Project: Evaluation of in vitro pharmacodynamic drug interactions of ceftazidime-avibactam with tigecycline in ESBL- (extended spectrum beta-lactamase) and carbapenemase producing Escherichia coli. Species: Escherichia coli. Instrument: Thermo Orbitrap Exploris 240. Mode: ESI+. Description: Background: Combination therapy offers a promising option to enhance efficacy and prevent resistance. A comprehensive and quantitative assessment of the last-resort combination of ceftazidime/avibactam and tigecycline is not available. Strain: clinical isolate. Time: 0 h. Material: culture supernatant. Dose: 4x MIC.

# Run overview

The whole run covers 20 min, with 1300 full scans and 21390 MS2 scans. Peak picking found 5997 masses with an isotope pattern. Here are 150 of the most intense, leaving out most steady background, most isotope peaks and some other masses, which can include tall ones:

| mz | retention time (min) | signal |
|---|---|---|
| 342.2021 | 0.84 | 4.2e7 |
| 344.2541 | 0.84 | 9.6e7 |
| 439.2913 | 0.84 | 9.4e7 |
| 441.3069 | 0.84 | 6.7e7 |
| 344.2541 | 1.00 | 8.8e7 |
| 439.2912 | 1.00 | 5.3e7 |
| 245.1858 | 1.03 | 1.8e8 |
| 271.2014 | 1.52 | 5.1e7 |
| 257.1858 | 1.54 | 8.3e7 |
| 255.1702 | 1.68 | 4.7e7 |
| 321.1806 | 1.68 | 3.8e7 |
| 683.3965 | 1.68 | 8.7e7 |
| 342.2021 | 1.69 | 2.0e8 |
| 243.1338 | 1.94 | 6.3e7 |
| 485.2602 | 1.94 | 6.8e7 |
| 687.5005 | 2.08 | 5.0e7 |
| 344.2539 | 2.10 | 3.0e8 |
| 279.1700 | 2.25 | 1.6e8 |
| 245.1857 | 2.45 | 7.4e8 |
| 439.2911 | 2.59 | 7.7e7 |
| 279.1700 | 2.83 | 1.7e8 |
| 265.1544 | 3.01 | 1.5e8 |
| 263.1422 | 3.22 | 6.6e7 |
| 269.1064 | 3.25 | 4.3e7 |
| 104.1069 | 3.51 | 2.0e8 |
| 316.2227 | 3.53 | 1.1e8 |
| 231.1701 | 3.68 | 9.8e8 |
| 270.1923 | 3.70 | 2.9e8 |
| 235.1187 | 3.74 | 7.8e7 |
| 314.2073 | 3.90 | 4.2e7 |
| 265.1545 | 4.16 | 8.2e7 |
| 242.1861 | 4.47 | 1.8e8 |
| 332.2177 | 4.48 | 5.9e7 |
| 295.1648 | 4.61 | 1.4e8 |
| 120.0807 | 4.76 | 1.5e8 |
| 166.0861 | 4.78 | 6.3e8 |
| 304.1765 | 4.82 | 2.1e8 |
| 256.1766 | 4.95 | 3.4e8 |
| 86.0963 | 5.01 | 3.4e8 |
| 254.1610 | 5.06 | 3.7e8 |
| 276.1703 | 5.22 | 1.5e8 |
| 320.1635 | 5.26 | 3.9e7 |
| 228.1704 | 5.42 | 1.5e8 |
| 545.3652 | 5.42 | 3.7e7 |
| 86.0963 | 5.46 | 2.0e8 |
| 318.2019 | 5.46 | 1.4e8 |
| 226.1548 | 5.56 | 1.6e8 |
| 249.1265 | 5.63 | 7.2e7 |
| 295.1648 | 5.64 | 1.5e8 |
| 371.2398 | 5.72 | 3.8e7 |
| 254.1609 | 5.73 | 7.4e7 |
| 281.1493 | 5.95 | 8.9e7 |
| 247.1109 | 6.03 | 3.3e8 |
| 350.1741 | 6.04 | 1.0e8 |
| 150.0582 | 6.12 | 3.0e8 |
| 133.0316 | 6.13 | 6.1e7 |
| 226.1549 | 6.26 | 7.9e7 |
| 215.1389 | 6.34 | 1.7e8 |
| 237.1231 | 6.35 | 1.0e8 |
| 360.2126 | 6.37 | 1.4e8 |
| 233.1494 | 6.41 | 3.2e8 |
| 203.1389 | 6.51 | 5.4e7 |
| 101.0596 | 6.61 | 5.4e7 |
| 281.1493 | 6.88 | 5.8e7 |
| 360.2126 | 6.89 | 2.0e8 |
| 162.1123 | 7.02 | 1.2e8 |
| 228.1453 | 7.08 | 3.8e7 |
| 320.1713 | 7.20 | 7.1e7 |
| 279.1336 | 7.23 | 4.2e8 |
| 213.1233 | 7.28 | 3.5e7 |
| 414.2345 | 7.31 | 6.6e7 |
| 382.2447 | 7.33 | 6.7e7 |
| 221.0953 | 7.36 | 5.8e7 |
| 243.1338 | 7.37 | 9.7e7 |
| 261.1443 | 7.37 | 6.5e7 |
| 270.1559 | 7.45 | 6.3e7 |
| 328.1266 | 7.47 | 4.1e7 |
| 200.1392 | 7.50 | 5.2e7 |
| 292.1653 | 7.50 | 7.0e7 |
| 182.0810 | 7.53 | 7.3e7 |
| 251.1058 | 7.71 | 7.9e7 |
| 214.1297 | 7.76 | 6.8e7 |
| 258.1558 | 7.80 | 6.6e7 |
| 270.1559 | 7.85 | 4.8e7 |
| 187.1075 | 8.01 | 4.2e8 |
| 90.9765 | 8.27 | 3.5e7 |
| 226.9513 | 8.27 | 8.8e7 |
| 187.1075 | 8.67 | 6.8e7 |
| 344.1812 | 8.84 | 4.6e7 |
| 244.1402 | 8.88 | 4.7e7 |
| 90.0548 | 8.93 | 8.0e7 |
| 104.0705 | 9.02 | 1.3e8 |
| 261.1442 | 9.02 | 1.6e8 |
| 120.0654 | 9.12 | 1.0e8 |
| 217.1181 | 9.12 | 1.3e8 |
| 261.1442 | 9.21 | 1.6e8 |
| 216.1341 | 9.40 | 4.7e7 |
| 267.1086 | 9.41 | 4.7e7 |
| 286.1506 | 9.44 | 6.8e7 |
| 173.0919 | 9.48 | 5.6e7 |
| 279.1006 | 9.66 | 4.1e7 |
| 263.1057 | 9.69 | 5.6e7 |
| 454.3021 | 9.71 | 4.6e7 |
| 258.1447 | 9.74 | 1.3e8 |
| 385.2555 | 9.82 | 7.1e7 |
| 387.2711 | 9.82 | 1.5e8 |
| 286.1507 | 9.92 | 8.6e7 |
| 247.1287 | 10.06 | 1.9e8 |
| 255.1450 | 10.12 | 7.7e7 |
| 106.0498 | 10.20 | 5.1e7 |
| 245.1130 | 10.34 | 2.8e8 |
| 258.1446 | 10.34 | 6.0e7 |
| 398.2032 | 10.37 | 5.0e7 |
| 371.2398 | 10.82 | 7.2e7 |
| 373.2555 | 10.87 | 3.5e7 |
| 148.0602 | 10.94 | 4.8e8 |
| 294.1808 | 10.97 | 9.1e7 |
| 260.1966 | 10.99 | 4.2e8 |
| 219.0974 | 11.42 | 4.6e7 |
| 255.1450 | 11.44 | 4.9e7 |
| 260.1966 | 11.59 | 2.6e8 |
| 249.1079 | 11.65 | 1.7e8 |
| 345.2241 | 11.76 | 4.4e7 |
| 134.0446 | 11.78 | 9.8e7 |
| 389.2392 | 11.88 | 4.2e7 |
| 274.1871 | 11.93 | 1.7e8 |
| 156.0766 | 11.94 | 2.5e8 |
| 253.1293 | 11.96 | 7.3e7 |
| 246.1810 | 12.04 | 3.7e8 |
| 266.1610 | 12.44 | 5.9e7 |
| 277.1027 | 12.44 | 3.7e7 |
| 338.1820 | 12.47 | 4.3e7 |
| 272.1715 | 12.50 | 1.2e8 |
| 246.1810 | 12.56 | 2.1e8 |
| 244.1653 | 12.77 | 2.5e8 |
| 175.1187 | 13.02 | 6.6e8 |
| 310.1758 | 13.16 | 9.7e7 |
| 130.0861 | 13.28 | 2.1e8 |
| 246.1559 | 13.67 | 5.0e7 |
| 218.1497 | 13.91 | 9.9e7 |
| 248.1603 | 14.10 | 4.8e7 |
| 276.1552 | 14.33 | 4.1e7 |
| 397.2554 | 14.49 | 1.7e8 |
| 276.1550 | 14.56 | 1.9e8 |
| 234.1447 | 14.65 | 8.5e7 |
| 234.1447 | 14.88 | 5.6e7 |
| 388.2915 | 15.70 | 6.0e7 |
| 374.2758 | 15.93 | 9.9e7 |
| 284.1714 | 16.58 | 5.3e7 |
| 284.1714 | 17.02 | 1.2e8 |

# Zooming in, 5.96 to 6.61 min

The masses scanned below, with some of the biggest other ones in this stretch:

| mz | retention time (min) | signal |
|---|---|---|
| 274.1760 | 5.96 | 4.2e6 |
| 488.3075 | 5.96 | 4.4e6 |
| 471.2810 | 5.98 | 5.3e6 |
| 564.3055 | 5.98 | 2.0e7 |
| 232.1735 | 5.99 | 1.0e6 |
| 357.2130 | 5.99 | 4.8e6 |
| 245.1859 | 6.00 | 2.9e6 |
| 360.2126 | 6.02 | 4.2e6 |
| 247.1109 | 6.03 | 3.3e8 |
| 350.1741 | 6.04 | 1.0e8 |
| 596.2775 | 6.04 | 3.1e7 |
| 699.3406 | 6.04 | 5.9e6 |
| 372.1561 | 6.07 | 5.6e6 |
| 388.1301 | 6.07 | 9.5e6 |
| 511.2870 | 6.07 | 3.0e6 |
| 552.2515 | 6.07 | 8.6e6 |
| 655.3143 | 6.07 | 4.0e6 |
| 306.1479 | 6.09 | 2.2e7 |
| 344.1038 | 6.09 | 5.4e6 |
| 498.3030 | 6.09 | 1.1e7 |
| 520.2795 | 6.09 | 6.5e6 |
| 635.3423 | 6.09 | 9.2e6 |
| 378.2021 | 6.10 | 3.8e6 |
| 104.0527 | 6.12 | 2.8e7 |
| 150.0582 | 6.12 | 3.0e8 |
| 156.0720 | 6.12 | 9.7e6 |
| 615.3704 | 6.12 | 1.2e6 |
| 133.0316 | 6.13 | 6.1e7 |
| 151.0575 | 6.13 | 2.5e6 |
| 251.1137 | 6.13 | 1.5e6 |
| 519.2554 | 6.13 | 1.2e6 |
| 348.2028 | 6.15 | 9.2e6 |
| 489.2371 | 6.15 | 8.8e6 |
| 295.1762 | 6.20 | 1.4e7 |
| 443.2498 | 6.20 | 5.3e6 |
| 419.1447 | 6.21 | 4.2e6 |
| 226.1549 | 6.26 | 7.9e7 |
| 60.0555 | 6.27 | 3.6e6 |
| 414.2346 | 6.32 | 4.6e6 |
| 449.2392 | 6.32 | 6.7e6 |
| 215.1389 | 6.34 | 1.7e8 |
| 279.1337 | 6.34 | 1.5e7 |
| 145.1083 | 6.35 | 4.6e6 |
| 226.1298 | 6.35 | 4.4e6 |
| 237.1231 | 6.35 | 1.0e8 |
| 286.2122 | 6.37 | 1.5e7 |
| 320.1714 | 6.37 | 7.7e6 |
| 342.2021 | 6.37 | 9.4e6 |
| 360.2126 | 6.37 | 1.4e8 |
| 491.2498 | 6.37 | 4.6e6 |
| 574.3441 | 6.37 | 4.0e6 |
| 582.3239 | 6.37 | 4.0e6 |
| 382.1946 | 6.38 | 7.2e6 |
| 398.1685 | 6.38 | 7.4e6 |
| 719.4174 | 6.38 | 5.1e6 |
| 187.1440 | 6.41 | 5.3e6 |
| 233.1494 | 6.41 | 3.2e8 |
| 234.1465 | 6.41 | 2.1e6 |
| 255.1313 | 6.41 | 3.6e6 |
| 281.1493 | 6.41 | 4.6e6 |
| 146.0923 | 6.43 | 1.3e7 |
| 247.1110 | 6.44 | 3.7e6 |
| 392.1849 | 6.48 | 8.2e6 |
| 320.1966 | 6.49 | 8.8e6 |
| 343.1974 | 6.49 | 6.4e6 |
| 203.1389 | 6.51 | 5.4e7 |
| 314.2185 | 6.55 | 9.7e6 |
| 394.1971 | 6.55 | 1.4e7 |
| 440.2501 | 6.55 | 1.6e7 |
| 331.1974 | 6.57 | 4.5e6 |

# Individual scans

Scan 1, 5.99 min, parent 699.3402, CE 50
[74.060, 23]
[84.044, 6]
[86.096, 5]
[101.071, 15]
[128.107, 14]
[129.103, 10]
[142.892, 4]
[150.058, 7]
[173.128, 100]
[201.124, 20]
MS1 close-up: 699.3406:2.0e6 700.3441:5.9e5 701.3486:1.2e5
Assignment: Best ion formula, uncertain: C28H55N6O10S2+.

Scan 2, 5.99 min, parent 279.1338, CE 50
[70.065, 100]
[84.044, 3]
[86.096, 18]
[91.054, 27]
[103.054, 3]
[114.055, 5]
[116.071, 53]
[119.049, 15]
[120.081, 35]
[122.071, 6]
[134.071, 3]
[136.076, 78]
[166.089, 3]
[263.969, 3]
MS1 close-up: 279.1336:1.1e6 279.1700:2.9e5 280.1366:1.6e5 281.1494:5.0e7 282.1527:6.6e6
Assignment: Likely tyrosyl-proline, NC(Cc1ccc(O)cc1)C(=O)N1CCCC1C(=O)O or a close isomer (C14H18N2O4, [M+H]+). Class: Carboxylic acids and derivatives.

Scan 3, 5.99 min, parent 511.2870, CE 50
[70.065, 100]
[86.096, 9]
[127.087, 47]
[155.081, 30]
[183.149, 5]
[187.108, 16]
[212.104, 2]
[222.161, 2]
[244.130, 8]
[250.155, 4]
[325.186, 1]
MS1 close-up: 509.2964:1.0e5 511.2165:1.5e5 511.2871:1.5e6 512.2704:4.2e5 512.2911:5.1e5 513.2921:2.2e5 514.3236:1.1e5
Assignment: Best ion formula, uncertain: C23H39N6O7+.
Chance of each structure for C23H38N6O7 [M+H]+:
- 10% CC(C)CC(NC(=O)C1CCCN1C(=O)CN)C(=O)NCC(=O)N1CCCC1C(=O)NC(C)C(=O)O (in silico)
- 90% other

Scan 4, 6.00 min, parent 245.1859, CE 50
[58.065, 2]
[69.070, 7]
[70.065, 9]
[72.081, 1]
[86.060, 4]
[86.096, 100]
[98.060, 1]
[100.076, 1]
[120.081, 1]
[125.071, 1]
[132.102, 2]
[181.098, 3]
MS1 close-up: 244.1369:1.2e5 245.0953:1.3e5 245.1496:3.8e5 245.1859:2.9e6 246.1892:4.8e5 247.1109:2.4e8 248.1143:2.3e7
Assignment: Tentatively H-Leu-Ile-OH, CCC(C)C(NC(=O)C(N)CC(C)C)C(=O)O or a related isomer (C12H24N2O3, [M+H]+).

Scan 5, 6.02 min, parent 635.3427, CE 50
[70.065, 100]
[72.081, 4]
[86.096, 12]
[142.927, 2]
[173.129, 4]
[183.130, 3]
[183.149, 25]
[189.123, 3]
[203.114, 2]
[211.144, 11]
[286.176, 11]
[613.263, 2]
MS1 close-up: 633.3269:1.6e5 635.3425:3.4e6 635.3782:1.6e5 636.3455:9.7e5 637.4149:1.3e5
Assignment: Fragments with one fitting formula: 86.096 C5H12N+, 70.065 C4H8N+. No confident formula. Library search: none.

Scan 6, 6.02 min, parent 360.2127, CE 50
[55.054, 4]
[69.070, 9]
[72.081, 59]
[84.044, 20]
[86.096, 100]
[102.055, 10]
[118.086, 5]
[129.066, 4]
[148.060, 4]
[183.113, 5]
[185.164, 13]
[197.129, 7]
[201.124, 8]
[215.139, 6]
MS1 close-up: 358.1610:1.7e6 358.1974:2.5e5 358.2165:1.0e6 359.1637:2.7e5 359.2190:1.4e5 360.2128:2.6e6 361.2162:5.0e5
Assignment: Tentatively Ile-Val-Glu, CCC(C)C(N)C(=O)NC(C(=O)NC(CCC(=O)O)C(=O)O)C(C)C or a related isomer (C16H29N3O6, [M+H]+).
Chance of each structure for C16H29N3O6 [M+H]+:
- 41% Ile-Val-Glu, CCC(C)C(N)C(=O)NC(C(=O)NC(CCC(=O)O)C(=O)O)C(C)C
- 6% Leu-Val-Glu, CC(C)CC(N)C(=O)NC(C(=O)NC(CCC(=O)O)C(=O)O)C(C)C
- 4% Val-Ile-Glu, CCC(C)C(NC(=O)C(N)C(C)C)C(=O)NC(CCC(=O)O)C(=O)O
- 49% other

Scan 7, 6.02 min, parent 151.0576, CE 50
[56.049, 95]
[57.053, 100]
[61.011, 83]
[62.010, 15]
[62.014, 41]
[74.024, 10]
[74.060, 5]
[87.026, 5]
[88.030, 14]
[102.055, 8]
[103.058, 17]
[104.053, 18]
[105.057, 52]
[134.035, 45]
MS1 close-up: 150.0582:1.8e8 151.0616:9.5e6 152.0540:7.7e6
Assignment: Fragments with one fitting formula: 74.024 C2H4NO2+, 56.049 C3H6N+. No confident formula. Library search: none. The spectrum may be mixed.

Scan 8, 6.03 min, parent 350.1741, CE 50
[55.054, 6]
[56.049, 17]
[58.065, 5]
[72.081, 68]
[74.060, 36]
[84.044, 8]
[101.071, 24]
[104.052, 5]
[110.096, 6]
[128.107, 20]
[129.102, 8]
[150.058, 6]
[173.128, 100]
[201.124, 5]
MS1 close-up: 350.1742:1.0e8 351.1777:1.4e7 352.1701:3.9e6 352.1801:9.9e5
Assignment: Tentatively Thr-Val-Met, CSCCC(NC(=O)C(NC(=O)C(N)C(C)O)C(C)C)C(=O)O or a related isomer (C14H27N3O5S, [M+H]+).

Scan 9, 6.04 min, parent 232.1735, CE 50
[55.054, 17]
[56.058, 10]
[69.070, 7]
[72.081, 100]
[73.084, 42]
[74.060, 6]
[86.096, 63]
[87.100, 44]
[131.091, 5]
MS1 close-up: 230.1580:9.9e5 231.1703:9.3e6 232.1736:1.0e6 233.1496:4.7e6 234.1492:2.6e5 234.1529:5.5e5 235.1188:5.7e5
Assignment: Tentatively ValylIsoleucine, CCC(C)C(NC(=O)C(N)C(C)C)C(=O)O or a related isomer (C11H22N2O3, [M+H]+). The selected precursor is its M+1 isotope peak.

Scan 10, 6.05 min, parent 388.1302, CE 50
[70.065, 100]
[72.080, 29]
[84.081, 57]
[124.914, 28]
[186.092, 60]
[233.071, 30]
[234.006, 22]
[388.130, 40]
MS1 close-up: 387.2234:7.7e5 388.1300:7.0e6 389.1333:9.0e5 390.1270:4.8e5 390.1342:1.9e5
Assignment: Comes out with scan 8, and the two masses fit one molecule, C14H27N3O5S, as [M+H]+ there and [M+K]+ here. Tentatively Thr-Val-Met, CSCCC(NC(=O)C(NC(=O)C(N)C(C)O)C(C)C)C(=O)O or a related isomer (C14H27N3O5S, [M+K]+). Class: Carboxylic acids and derivatives. This ion alone may not settle the call.

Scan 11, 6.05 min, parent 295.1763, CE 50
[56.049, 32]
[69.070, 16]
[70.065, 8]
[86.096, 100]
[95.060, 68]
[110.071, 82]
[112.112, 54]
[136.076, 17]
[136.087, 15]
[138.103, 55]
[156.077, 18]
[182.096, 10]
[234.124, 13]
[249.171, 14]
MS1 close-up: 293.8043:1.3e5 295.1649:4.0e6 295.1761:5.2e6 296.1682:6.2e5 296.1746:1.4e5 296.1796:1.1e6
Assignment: Losses from the precursor: CH2O2 to 249.171. C14H23N4O3+; most likely C14H22N4O3 as [M+H]+. No structure assigned. This scan alone may not settle the call.

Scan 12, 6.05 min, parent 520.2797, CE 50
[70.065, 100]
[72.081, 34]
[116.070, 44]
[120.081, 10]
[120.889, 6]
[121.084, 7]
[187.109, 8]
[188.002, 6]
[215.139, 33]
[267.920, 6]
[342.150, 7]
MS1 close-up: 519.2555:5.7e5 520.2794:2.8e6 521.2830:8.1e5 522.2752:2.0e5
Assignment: Fragments with one fitting formula: 120.081 C8H10N+, 116.070 C5H10NO2+, 72.081 C4H10N+, 70.065 C4H8N+. No confident formula. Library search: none.

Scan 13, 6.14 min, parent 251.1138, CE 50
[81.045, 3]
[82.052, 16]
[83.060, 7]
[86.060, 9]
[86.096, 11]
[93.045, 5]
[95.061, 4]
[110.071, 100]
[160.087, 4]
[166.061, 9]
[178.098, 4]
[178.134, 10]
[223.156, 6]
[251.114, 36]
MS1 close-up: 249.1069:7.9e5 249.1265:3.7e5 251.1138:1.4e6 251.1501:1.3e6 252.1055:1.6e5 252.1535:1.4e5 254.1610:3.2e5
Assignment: The ion is C11H15N4O3+.

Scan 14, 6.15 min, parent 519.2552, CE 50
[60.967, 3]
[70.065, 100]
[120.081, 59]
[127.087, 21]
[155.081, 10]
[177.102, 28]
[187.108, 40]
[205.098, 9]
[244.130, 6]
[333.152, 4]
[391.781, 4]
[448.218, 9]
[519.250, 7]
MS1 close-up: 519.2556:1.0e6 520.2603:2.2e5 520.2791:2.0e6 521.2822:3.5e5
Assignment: C24H35N6O7+; most likely C24H34N6O7 as [M+H]+. No structure assigned. Class: Polypeptides.

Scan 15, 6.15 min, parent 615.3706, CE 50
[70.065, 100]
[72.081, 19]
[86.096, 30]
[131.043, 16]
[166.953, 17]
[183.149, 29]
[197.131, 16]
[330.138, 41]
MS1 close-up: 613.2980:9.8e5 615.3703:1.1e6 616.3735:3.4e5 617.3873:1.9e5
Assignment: Fragments with one fitting formula: 86.096 C5H12N+, 72.081 C4H10N+, 70.065 C4H8N+. No confident formula. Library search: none.

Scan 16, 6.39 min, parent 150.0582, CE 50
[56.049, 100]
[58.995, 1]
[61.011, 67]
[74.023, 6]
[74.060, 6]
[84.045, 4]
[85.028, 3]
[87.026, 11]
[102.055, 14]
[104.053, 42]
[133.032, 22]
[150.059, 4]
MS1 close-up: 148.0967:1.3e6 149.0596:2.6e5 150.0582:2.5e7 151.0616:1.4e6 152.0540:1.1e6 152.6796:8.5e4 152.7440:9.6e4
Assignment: [M+H]+, C5H11NO2S, CSCCC(N)C(=O)O, Methionine [level 2]

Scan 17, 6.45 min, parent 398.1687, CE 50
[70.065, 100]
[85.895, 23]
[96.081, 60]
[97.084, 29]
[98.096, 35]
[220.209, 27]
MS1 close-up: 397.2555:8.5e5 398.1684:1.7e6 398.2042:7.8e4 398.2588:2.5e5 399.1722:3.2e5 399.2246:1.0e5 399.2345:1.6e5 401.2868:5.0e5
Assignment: Tentatively Glu-Ile-Val, CCC(C)C(NC(=O)C(N)CCC(=O)O)C(=O)NC(C(=O)O)C(C)C or a related isomer (C16H29N3O6, [M+K]+). This ion alone may not settle the call.

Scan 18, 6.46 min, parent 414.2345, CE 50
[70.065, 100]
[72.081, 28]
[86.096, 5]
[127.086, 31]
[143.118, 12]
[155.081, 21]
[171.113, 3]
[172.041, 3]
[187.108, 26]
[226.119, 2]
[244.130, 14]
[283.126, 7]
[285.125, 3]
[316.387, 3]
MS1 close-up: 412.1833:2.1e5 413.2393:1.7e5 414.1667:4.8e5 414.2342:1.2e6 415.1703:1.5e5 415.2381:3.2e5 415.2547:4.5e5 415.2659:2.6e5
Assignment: Tentatively CC(N)C(=O)NC(C(=O)NCC(=O)N1CCCC1C(=O)NC(C)C(=O)O)C(C)C or a related isomer (C18H31N5O6, [M+H]+).
Chance of each structure for C18H31N5O6 [M+H]+:
- 39% CC(N)C(=O)NC(C(=O)NCC(=O)N1CCCC1C(=O)NC(C)C(=O)O)C(C)C
- 3% CC(NC(=O)C1CCCN1C(=O)CNC(=O)C(C)NC(=O)C(N)C(C)C)C(=O)O (in silico)
- 58% other

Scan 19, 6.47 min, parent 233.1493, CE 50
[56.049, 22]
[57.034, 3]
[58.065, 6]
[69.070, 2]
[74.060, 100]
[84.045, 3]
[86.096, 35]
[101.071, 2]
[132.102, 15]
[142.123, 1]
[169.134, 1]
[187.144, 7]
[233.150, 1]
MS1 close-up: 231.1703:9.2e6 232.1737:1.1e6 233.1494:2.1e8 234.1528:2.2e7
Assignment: C10H21N2O4+; most likely C10H20N2O4 as [M+H]+. No structure assigned.

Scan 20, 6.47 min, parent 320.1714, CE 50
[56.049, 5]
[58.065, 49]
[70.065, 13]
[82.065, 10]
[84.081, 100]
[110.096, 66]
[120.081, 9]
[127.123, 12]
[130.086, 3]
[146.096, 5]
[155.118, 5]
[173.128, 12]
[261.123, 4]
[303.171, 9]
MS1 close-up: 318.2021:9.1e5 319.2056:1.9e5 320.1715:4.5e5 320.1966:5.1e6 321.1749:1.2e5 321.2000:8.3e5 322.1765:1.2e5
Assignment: C15H22N5O3+; most likely C15H21N5O3 as [M+H]+. No structure assigned. This scan alone may not settle the call. The spectrum may be mixed.
Chance of each structure for C15H21N5O3 [M+H]+:
- 39% N=C(N)NCCCC1NC(=O)C(Cc2ccc(O)cc2)NC1=O
- 61% other

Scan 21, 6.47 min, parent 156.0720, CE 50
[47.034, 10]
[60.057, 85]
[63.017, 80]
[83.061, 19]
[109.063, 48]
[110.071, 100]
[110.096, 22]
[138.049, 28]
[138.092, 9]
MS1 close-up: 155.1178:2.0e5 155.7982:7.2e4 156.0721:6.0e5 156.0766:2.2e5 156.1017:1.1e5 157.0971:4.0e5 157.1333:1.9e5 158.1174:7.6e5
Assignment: Fragments with one fitting formula: 110.096 C7H12N+, 83.061 C4H7N2+. No confident formula. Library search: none.

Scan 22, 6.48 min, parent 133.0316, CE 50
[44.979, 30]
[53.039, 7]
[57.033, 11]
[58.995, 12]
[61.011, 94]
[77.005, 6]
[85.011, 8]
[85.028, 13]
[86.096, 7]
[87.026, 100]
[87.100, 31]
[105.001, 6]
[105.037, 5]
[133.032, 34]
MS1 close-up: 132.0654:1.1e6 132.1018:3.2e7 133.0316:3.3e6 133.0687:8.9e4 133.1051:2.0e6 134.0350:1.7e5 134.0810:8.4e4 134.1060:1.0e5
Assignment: Comes out with scan 16, and the two masses fit one molecule, C5H11NO2S, as [M+H]+ there and [M+H-NH3]+ here. The ion is then C5H9O2S+.
Chance of each structure for C5H8O2S [M+H]+:
- 19% 3-methylsulfanyloxolan-2-one, CSC1CCOC1=O
- 81% other

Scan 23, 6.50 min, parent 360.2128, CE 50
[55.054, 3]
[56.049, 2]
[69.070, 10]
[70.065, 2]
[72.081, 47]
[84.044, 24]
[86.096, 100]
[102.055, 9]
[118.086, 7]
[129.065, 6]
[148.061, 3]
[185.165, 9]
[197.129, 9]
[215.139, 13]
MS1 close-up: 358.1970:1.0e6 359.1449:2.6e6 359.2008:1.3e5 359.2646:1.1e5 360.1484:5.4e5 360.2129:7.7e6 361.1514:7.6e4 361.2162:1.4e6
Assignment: Appears at about the same time as scan 17, and together they fit one molecule, C16H29N3O6, as [M+K]+ there and [M+H]+ here. From this scan alone: Tentatively Ile-Val-Glu, CCC(C)C(N)C(=O)NC(C(=O)NC(CCC(=O)O)C(=O)O)C(C)C or a related isomer (C16H29N3O6, [M+H]+).
Chance of each structure for C16H29N3O6 [M+H]+:
- 41% Ile-Val-Glu, CCC(C)C(N)C(=O)NC(C(=O)NC(CCC(=O)O)C(=O)O)C(C)C
- 6% Leu-Val-Glu, CC(C)CC(N)C(=O)NC(C(=O)NC(CCC(=O)O)C(=O)O)C(C)C
- 4% Val-Ile-Glu, CCC(C)C(NC(=O)C(N)C(C)C)C(=O)NC(CCC(=O)O)C(=O)O
- 49% other

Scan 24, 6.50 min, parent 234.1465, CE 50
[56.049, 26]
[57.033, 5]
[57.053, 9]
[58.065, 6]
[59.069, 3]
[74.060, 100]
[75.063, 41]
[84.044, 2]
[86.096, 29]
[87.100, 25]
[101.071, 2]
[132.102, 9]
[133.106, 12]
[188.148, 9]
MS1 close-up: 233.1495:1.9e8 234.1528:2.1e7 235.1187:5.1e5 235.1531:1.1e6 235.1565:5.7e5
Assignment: Fragments with one fitting formula: 132.102 C6H14NO2+, 86.096 C5H12N+, 74.060 C3H8NO+, 58.065 C3H8N+, 56.049 C3H6N+. No confident formula. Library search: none. The spectrum may be mixed.

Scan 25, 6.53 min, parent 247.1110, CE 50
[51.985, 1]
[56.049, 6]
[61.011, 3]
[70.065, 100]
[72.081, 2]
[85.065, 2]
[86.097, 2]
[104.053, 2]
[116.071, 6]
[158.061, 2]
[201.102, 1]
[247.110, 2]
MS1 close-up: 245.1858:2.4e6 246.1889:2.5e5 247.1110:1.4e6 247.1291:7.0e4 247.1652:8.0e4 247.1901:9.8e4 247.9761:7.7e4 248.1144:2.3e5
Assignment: Likely Methionylproline, CSCCC(N)C(=O)N1CCCC1C(=O)O or a close isomer (C10H18N2O3S, [M+H]+).

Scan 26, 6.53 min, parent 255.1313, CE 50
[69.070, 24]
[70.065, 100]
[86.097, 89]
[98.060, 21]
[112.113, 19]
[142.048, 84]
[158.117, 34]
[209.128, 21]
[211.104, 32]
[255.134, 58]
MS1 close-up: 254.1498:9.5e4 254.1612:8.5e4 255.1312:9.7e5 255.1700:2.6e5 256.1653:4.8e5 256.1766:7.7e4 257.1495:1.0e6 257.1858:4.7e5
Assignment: Elutes with scan 19, and together they fit one molecule, C10H20N2O4, as [M+H]+ there and [M+Na]+ here. Without that clue: Fragments with one fitting formula: 158.117 C8H16NO2+, 98.060 C5H8NO+, 86.097 C5H12N+, 70.065 C4H8N+, 69.070 C5H9+. Formula candidates: C10H20N2NaO4+ 0.39. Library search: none.

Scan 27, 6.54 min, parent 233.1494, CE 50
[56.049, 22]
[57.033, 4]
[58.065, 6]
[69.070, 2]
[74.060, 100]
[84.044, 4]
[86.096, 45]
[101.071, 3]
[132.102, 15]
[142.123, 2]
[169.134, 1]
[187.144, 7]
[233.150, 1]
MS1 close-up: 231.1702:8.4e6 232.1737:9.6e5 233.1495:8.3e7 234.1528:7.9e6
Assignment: C10H21N2O4+; most likely C10H20N2O4 as [M+H]+. No structure assigned. Class: Carboxylic acids and derivatives.

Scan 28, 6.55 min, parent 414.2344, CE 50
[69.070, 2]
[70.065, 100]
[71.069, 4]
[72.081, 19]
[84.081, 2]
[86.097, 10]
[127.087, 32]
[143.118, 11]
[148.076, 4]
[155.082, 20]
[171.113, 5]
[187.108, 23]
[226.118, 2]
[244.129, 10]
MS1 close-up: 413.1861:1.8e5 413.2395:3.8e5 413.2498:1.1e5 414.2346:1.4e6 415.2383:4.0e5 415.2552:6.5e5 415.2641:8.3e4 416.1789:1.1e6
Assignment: Tentatively CC(N)C(=O)NC(C(=O)NCC(=O)N1CCCC1C(=O)NC(C)C(=O)O)C(C)C or a related isomer (C18H31N5O6, [M+H]+).
Chance of each structure for C18H31N5O6 [M+H]+:
- 39% CC(N)C(=O)NC(C(=O)NCC(=O)N1CCCC1C(=O)NC(C)C(=O)O)C(C)C
- 3% CC(NC(=O)C1CCCN1C(=O)CNC(=O)C(C)NC(=O)C(N)C(C)C)C(=O)O (in silico)
- 58% other

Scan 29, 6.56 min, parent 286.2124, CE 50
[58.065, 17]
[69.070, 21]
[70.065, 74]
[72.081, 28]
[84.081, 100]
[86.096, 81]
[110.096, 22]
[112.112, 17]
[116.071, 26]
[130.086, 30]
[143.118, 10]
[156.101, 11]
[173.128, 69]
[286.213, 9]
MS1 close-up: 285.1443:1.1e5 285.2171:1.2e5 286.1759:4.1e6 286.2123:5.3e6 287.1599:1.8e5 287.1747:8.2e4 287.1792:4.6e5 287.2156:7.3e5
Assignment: Best ion formula, uncertain: C14H28N3O3+.

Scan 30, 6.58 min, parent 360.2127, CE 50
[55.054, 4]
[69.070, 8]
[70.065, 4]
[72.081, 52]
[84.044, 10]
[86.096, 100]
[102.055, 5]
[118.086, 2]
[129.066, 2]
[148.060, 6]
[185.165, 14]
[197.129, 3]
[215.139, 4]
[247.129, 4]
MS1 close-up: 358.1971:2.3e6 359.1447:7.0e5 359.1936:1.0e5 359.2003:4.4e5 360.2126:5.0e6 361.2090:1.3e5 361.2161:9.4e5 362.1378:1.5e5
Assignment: Elutes with scan 17, and the two masses fit one molecule, C16H29N3O6, as [M+K]+ there and [M+H]+ here. Without that clue: Tentatively Ile-Val-Glu, CCC(C)C(N)C(=O)NC(C(=O)NC(CCC(=O)O)C(=O)O)C(C)C or a related isomer (C16H29N3O6, [M+H]+). Class: Polypeptides.
Chance of each structure for C16H29N3O6 [M+H]+:
- 42% Ile-Val-Glu, CCC(C)C(N)C(=O)NC(C(=O)NC(CCC(=O)O)C(=O)O)C(C)C
- 6% Leu-Val-Glu, CC(C)CC(N)C(=O)NC(C(=O)NC(CCC(=O)O)C(=O)O)C(C)C
- 4% Val-Ile-Glu, CCC(C)C(NC(=O)C(N)C(C)C)C(=O)NC(CCC(=O)O)C(=O)O
- 48% other

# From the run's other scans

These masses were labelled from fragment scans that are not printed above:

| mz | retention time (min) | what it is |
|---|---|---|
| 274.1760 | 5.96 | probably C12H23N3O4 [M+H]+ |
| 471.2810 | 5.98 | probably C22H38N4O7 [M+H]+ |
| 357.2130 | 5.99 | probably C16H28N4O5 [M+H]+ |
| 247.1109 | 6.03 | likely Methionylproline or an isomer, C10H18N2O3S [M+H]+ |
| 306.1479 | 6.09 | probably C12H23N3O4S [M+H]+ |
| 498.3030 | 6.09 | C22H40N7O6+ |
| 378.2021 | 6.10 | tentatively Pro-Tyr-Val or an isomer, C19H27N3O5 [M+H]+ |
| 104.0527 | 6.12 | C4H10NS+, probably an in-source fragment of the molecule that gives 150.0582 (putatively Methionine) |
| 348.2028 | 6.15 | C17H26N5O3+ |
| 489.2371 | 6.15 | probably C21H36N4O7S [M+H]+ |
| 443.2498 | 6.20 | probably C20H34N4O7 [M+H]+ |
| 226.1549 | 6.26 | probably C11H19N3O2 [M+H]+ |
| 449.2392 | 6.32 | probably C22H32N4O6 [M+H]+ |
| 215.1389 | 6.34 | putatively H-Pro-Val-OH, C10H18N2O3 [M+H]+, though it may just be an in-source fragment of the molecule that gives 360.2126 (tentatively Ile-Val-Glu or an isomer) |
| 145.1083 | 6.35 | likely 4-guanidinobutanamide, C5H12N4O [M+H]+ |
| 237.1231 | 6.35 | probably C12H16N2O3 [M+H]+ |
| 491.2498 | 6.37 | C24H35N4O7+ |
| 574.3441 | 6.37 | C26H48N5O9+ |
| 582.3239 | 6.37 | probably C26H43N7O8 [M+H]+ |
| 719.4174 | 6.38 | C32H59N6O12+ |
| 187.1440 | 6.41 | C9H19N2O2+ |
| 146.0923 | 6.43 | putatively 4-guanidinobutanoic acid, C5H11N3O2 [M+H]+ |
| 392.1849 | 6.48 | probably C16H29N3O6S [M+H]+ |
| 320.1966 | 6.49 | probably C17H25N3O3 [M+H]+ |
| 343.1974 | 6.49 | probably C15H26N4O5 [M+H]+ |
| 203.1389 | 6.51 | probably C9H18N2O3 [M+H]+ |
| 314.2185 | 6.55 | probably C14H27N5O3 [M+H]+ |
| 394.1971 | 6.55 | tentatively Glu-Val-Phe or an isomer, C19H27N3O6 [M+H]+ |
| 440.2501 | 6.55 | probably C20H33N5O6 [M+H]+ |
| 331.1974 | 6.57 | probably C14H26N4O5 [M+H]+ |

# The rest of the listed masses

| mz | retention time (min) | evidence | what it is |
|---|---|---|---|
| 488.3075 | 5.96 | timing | probably [M+NH4]+ of the molecule that gives 471.2810 (C22H38N4O7) |
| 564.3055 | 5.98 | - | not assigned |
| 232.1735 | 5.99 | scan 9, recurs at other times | perhaps an isotope peak of C11H23N2O3+ (perhaps background, or a peak's tail) |
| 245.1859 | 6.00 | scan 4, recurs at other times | tentatively H-Leu-Ile-OH or an isomer, C12H24N2O3 [M+H]+ (perhaps background, or a peak's tail) |
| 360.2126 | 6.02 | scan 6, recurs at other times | tentatively Ile-Val-Glu or an isomer, C16H29N3O6 [M+H]+ (perhaps background, or a peak's tail) |
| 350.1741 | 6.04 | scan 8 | tentatively Thr-Val-Met or an isomer, C14H27N3O5S [M+H]+ |
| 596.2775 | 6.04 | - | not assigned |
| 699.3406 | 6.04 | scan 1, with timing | probably [2M+H]+ of the molecule that gives 350.1741 (tentatively Thr-Val-Met or an isomer) |
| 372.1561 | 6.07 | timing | probably [M+Na]+ of the molecule that gives 350.1741 (tentatively Thr-Val-Met or an isomer) |
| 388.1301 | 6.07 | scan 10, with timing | probably [M+K]+ of the molecule that gives 350.1741 (tentatively Thr-Val-Met or an isomer) |
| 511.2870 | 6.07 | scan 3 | tentatively C23H39N6O7+ |
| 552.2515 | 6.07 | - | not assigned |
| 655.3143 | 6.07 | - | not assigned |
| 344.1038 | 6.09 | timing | probably [M+K]+ of the molecule that gives 306.1479 (C12H23N3O4S) |
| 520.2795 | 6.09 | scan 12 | not assigned |
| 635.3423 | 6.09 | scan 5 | not assigned |
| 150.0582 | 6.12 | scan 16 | putatively Methionine, C5H11NO2S [M+H]+ |
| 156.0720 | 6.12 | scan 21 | not assigned |
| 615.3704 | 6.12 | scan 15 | not assigned |
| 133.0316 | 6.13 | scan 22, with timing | probably [M+H-NH3]+ of the molecule that gives 150.0582 (putatively Methionine) |
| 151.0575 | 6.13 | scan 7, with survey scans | probably an isotope peak of 150.0582 |
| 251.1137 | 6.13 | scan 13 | C11H15N4O3+ |
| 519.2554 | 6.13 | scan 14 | probably C24H34N6O7 [M+H]+ |
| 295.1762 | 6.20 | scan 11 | probably C14H22N4O3 [M+H]+ |
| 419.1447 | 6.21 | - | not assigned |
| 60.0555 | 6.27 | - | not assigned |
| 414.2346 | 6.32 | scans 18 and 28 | tentatively CC(N)C(=O)NC(C(=O)NCC(=O)N1CCCC1C(=O)NC(C)C(=O)O)C(C)C or an isomer, C18H31N5O6 [M+H]+ |
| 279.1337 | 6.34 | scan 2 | likely tyrosyl-proline or an isomer, C14H18N2O4 [M+H]+ |
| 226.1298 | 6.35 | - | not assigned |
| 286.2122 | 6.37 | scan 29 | tentatively C14H28N3O3+ |
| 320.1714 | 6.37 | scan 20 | probably C15H21N5O3 [M+H]+ (the spectrum may be mixed) |
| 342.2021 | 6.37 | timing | probably [M+H-H2O]+ of the molecule that gives 360.2126 (tentatively Ile-Val-Glu or an isomer) |
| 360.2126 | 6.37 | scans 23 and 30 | tentatively Ile-Val-Glu or an isomer, C16H29N3O6 [M+H]+ |
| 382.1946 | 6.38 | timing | probably [M+Na]+ of the molecule that gives 360.2126 (tentatively Ile-Val-Glu or an isomer) |
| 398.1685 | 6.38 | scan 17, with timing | tentatively Glu-Ile-Val or an isomer, C16H29N3O6 [M+K]+, though it may just be [M+K]+ of the molecule that gives 360.2126 (tentatively Ile-Val-Glu or an isomer) |
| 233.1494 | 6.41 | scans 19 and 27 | probably C10H20N2O4 [M+H]+ |
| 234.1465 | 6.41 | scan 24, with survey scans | probably an isotope peak of 233.1494 |
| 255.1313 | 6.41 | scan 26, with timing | probably [M+Na]+ of the molecule that gives 233.1494 (C10H20N2O4) |
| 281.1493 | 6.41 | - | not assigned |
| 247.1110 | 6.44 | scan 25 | likely Methionylproline or an isomer, C10H18N2O3S [M+H]+ |

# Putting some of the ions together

- At 5.98 min, 2 masses probably come from one molecule, C22H38N4O7: 471.2810 [M+H]+ and 488.3075 [M+NH4]+.
- At 6.04 min, 4 masses probably come from one molecule, tentatively Thr-Val-Met or an isomer (C14H27N3O5S): 350.1741 [M+H]+, 372.1561 [M+Na]+, 388.1301 [M+K]+ and 699.3406 [2M+H]+.
- At 6.09 min, 2 masses probably come from one molecule, C12H23N3O4S: 306.1479 [M+H]+ and 344.1038 [M+K]+.
- At 6.12 min, 3 masses probably come from one molecule, putatively Methionine (C5H11NO2S): 150.0582 [M+H]+, 133.0316 [M+H-NH3]+ and 104.0527 fragment.
- At 6.37 min, 3 masses probably come from one molecule, tentatively Ile-Val-Glu or an isomer (C16H29N3O6): 360.2126 [M+H]+, 382.1946 [M+Na]+ and 342.2021 [M+H-H2O]+.
- At 6.41 min, 2 masses probably come from one molecule, C10H20N2O4: 233.1494 [M+H]+ and 255.1313 [M+Na]+.